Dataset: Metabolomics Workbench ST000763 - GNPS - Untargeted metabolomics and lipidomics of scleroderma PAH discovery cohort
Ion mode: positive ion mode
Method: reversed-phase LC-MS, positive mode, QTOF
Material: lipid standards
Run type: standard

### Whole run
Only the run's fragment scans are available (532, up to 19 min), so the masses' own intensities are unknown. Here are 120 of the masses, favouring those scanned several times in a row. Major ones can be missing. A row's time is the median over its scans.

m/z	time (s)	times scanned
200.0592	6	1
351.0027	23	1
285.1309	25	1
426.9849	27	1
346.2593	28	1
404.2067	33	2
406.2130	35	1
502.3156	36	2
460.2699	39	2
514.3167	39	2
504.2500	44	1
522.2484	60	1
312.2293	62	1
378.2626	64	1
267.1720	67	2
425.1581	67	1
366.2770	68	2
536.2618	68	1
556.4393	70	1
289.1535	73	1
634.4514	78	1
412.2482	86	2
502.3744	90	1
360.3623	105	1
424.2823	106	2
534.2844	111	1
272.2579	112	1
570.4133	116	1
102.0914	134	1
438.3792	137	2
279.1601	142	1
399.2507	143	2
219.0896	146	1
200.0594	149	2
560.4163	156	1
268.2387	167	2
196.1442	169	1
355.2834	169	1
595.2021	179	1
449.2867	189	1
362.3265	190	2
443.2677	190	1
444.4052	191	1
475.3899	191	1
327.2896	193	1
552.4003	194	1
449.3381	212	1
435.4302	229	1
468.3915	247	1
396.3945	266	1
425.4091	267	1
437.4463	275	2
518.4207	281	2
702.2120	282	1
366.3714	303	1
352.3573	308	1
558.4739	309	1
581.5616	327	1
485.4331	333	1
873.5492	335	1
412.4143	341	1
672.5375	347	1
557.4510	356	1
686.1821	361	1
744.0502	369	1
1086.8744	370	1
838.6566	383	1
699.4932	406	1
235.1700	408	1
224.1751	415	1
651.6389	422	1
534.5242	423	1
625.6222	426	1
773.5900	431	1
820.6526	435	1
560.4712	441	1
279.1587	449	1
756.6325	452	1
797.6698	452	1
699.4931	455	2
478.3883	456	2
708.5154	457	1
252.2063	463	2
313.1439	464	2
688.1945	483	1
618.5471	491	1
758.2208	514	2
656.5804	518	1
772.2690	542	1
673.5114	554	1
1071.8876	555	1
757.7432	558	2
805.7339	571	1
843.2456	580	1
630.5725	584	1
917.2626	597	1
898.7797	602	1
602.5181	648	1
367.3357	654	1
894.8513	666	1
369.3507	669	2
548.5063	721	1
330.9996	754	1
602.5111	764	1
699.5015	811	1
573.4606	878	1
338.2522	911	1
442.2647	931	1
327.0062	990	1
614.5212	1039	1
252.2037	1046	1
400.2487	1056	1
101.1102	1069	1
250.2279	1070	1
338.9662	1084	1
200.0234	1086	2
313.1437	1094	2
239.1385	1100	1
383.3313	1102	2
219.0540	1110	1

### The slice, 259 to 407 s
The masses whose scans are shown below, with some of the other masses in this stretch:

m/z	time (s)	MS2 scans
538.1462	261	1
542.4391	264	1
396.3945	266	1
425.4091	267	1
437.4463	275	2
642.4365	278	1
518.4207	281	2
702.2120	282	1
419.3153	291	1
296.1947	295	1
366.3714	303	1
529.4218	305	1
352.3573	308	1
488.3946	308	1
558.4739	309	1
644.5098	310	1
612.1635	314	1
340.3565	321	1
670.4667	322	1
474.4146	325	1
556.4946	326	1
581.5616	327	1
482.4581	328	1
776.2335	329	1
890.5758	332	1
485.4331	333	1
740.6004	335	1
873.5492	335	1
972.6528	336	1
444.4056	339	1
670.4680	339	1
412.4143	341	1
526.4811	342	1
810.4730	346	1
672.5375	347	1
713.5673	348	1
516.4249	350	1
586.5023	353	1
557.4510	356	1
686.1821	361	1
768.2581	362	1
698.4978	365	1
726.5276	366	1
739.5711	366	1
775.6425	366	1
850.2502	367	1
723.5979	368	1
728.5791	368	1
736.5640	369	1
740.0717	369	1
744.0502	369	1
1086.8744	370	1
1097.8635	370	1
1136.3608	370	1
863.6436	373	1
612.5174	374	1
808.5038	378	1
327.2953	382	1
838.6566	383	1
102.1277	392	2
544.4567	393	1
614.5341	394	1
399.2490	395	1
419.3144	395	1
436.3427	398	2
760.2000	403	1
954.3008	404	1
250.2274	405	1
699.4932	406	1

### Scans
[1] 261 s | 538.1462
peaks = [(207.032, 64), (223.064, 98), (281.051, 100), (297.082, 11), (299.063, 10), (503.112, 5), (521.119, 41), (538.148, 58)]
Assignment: Likely siloxane background ion. Estimated probability 0.95.

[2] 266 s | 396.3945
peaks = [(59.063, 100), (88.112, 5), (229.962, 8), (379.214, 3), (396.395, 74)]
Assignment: Ion formula probably C24H50N3O+. This ion alone may not settle the call.

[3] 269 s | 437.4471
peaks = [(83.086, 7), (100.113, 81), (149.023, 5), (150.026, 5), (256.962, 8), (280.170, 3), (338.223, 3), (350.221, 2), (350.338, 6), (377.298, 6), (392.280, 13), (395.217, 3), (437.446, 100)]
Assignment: Likely formula C28H56N2O ([M+H]+, ion C28H57N2O+). Estimated probability 0.93.
Peak formulas, by exact mass: m/z 83.086 C6H11+; m/z 100.113 C6H14N+; m/z 437.446 precursor

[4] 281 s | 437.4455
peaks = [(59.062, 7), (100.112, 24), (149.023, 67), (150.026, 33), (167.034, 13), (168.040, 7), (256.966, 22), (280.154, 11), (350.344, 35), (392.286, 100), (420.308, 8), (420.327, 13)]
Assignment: Ion formula probably C28H57N2O+. A better scan would help confirm this.

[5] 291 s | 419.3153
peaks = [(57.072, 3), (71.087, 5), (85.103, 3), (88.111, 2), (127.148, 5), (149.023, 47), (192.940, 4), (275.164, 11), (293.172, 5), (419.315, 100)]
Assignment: Likely Diisononyl phthalate, CC(C)CCCCCCOC(=O)c1ccccc1C(=O)OCCCCCCC(C)C or a close isomer (C26H42O4, [M+H]+). Estimated probability 0.76. Class: Benzene and substituted derivatives.
Peak formulas, by exact mass: m/z 127.148 C9H19+; m/z 149.023 C8H5O3+; m/z 275.164 C17H23O3+ loss of C9H20O; m/z 419.315 precursor

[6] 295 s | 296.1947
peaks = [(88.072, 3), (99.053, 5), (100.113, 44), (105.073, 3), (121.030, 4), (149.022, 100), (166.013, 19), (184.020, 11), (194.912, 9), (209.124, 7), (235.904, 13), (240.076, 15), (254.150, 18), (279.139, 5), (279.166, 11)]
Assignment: Neutral losses: C3H6 to 254.150. Fragments with one fitting formula: 100.113 C6H14N+. Formula: undetermined. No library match.

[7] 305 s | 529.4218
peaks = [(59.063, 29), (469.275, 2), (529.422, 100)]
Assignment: The ion is C29H57N2O6+. This ion alone may not settle the call.

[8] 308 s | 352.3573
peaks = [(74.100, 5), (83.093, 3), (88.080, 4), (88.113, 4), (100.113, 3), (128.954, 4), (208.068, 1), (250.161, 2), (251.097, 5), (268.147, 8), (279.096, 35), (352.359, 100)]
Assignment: Fragments with one fitting formula: 100.113 C6H14N+, 88.113 C5H14N+. Formula: undetermined. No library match.

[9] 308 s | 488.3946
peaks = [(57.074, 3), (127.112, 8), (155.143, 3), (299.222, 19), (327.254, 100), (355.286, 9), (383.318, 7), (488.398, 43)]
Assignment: Ion formula probably C27H54NO6+.
Peak formulas, by exact mass: m/z 127.112 C8H15O+; m/z 299.222 C17H31O4+ loss of C10H23NO2; m/z 327.254 C19H35O4+ loss of C8H19NO2; m/z 355.286 C21H39O4+ loss of C6H15NO2; m/z 488.398 precursor

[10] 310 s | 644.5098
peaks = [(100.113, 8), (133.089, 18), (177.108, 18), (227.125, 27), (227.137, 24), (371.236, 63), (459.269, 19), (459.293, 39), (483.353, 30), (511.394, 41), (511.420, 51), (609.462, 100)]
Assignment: The ion is C36H70NO8+. A better scan would help confirm this.

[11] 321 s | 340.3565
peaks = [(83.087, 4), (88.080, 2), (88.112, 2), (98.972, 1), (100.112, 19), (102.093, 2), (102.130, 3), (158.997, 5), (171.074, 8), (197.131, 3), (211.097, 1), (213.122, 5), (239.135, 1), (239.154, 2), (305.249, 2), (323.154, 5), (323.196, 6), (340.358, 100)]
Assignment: Ion formula probably C22H46NO+. A better scan would help confirm this.

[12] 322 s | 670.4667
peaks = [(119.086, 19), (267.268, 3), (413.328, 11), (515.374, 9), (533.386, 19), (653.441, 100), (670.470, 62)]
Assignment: Likely formula C40H60O7 ([M+NH4]+, ion C40H64NO7+). Estimated probability 0.79.
Peak formulas, by exact mass: m/z 119.086 C9H11+; m/z 413.328 C24H45O5+; m/z 515.374 C32H51O5+ loss of C8H13NO2; m/z 533.386 C32H53O6+ loss of C8H11NO; m/z 653.441 C40H61O7+ loss of NH3; m/z 670.470 precursor

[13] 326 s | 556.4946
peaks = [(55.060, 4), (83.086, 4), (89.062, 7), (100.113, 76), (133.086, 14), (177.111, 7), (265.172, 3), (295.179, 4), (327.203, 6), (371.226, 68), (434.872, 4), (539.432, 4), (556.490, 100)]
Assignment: Fragments with one fitting formula: 100.113 C6H14N+, 83.086 C6H11+. Formula: undetermined. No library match.

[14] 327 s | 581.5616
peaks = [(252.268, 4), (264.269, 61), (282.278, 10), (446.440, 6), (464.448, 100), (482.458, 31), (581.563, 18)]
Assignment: Ranked ion formulas (unconfirmed): C36H73N2O3+, score 0.88. The first would be C36H72N2O3 as [M+H]+. If C36H73N2O3+: assigned product ions: 482.458 C30H60NO3+, 464.448 C30H58NO2+, 282.278 C18H36NO+, 264.269 C18H34N+. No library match.

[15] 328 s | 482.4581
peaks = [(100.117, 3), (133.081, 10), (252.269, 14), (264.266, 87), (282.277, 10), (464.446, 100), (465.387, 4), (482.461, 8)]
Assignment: Tentatively the lipid Cer 30:1;O2 (C30H59NO3, [M+H]+). A better scan would help confirm this. Estimated probability 0.54.
Peak formulas, by exact mass: m/z 252.269 C17H34N+; m/z 464.446 C30H58NO2+ loss of H2O; m/z 482.461 precursor

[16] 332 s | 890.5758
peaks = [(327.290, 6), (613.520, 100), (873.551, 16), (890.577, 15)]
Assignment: Likely formula C46H81O13P ([M+NH4]+, ion C46H85NO13P+). Estimated probability 0.99.
Peak formulas, by exact mass: m/z 327.290 C20H39O3+; m/z 613.520 C40H69O4+; m/z 873.551 C46H82O13P+ loss of NH3; m/z 890.577 precursor

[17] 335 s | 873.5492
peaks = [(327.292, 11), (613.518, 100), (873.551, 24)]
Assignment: Comes out with scan 16, and the two masses fit one molecule, C46H81O13P, as [M+NH4]+ there and [M+H]+ here. [M+H]+ of PI 37:4, C46H81O13P. Estimated probability 1.00.
Peak formulas, by exact mass: m/z 327.292 C20H39O3+; m/z 613.518 C40H69O4+; m/z 873.551 precursor

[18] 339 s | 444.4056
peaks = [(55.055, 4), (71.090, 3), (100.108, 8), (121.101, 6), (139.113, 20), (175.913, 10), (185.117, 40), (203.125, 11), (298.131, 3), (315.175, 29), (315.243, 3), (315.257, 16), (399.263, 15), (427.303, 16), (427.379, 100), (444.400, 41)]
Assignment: Likely formula C26H50O4 ([M+NH4]+, ion C26H54NO4+). Estimated probability 0.96.
Peak formulas, by exact mass: m/z 55.055 C4H7+; m/z 121.101 C9H13+; m/z 139.113 C9H15O+; m/z 185.117 C10H17O3+; m/z 427.379 C26H51O4+ loss of NH3

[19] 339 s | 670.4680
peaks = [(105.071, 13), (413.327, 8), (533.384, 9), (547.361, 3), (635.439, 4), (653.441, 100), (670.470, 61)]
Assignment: Tentatively CCCCCCCCCCCCCCCCCC(=O)OCC(O)C1OC(c2ccc(C)cc2)OC2COC(c3ccc(C)cc3)OC21 or a related isomer (C40H60O7, [M+NH4]+). Estimated probability 0.59.
Peak formulas, by exact mass: m/z 105.071 C8H9+; m/z 413.327 C24H45O5+; m/z 533.384 C32H53O6+ loss of C8H11NO; m/z 653.441 C40H61O7+ loss of NH3; m/z 670.470 precursor

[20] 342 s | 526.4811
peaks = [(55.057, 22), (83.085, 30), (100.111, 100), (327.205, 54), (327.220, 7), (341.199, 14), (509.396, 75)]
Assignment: Fragments with one fitting formula: 100.111 C6H14N+, 83.085 C6H11+. Formula: undetermined. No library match.

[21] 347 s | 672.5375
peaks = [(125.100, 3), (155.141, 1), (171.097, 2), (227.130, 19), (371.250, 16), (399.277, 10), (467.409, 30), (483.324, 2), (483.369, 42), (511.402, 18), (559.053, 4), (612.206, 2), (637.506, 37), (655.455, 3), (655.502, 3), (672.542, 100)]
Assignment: Ion formula probably C38H74NO8+.
Peak formulas, by exact mass: m/z 227.130 C12H19O4+; m/z 399.277 C22H39O6+; m/z 467.409 C29H55O4+; m/z 483.369 C28H51O6+ loss of C10H23NO2; m/z 511.402 C30H55O6+ loss of C8H19NO2; m/z 637.506 C38H69O7+ loss of H2O + NH3; m/z 672.542 precursor

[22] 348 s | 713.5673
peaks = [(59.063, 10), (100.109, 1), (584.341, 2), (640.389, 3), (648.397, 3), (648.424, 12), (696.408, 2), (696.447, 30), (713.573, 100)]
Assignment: The ion is C40H77N2O8+. This ion alone may not settle the call.

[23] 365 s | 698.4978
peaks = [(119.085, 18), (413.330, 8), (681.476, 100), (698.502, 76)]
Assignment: Ion formula probably C42H68NO7+. Estimated probability 0.58.
Chance of each structure for C42H64O7 [M+NH4]+: 14% CCCCCCCCCCCCCCCCCC(=O)OCC(O)C1OC(c2ccc(C)c(C)c2)OC2COC(c3ccc(C)c(C)c3)OC21; 86% none of these
Peak formulas, by exact mass: m/z 119.085 C9H11+; m/z 681.476 C42H65O7+ loss of NH3; m/z 698.502 precursor

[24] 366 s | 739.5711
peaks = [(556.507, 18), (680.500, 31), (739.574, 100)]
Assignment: Likely formula C40H81N2O6P ([M+Na]+, ion C40H81N2NaO6P+). Estimated probability 0.89.
Peak formulas, by exact mass: m/z 680.500 C37H72NNaO6P+ loss of C3H9N; m/z 739.574 precursor

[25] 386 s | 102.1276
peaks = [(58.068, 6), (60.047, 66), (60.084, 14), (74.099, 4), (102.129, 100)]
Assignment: Ion formula probably C6H16N+.

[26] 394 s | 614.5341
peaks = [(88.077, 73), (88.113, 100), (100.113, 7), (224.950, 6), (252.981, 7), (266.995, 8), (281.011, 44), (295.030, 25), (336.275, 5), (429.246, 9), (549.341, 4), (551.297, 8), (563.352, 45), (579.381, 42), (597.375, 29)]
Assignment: Fragments with one fitting formula: 88.113 C5H14N+, 88.077 C4H10NO+. Formula: undetermined. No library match.

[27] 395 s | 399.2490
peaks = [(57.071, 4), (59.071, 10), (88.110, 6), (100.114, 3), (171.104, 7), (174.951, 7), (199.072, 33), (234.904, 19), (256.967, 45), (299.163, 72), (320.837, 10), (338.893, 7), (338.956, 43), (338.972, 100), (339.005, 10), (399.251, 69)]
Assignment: Ion formula probably C18H40O7P+.

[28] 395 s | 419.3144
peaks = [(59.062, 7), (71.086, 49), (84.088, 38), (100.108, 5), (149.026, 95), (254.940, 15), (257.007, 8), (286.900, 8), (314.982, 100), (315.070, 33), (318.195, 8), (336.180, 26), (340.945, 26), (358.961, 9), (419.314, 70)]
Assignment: The ion is C26H43O4+. A better scan would help confirm this.

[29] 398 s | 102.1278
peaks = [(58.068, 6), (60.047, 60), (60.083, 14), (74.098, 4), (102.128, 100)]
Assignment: Ion formula probably C6H16N+.

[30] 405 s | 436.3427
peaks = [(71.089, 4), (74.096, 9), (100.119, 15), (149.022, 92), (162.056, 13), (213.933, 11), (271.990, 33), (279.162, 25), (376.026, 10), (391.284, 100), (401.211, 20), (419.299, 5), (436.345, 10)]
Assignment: The ion is C26H46NO4+. A better scan would help confirm this.

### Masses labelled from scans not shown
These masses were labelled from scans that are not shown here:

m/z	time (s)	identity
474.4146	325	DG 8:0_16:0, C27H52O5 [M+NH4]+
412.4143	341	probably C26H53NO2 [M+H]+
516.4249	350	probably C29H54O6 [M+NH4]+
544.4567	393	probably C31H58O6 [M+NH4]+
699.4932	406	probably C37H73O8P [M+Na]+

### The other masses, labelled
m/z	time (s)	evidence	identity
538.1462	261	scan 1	probably a siloxane background ion
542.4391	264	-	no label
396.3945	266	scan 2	tentatively C24H50N3O+
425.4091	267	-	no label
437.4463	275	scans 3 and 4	probably C28H56N2O [M+H]+
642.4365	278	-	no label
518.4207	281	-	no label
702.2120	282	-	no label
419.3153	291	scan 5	likely Diisononyl phthalate or an isomer, C26H42O4 [M+H]+, usually a lab contaminant
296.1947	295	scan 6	no label
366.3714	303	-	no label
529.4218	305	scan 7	probably C29H57N2O6+
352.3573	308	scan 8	no label
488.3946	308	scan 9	tentatively C27H54NO6+
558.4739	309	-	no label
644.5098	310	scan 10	probably C36H70NO8+
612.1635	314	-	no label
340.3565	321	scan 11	tentatively C22H46NO+
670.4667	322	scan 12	probably C40H60O7 [M+NH4]+
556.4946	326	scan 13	no label
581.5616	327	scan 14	no label
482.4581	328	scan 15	tentatively Cer 30:1;O2, C30H59NO3 [M+H]+
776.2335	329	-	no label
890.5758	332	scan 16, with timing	probably [M+NH4]+ of the molecule that gives 873.5492 (PI 37:4)
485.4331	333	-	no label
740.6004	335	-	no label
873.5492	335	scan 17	PI 37:4, C46H81O13P [M+H]+
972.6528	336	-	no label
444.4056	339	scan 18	probably C26H50O4 [M+NH4]+
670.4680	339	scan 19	tentatively CCCCCCCCCCCCCCCCCC(=O)OCC(O)C1OC(c2ccc(C)cc2)OC2COC(c3ccc(C)cc3)OC21 or an isomer, C40H60O7 [M+NH4]+, usually a lab contaminant
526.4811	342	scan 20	no label
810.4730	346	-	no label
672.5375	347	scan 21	tentatively C38H74NO8+
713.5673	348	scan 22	probably C40H77N2O8+
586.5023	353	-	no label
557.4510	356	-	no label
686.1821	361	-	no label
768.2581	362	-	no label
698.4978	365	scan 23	tentatively C42H68NO7+
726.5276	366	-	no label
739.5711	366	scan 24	probably C40H81N2O6P [M+Na]+
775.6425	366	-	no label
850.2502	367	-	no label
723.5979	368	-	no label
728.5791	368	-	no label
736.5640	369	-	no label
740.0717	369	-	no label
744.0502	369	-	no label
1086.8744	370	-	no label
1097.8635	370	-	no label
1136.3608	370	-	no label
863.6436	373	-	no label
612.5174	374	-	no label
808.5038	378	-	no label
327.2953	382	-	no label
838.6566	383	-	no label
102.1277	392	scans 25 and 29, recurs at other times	tentatively C6H16N+ (perhaps background, or a peak's tail)
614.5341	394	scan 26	no label
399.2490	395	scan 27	tentatively C18H40O7P+
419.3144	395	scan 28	probably C26H43O4+
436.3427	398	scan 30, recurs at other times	probably C26H46NO4+ (perhaps background, or a peak's tail)
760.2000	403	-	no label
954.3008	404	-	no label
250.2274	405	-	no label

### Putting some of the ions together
- At 335 s, 2 masses probably come from one molecule, PI 37:4 (C46H81O13P): 873.5492 [M+H]+ and 890.5758 [M+NH4]+.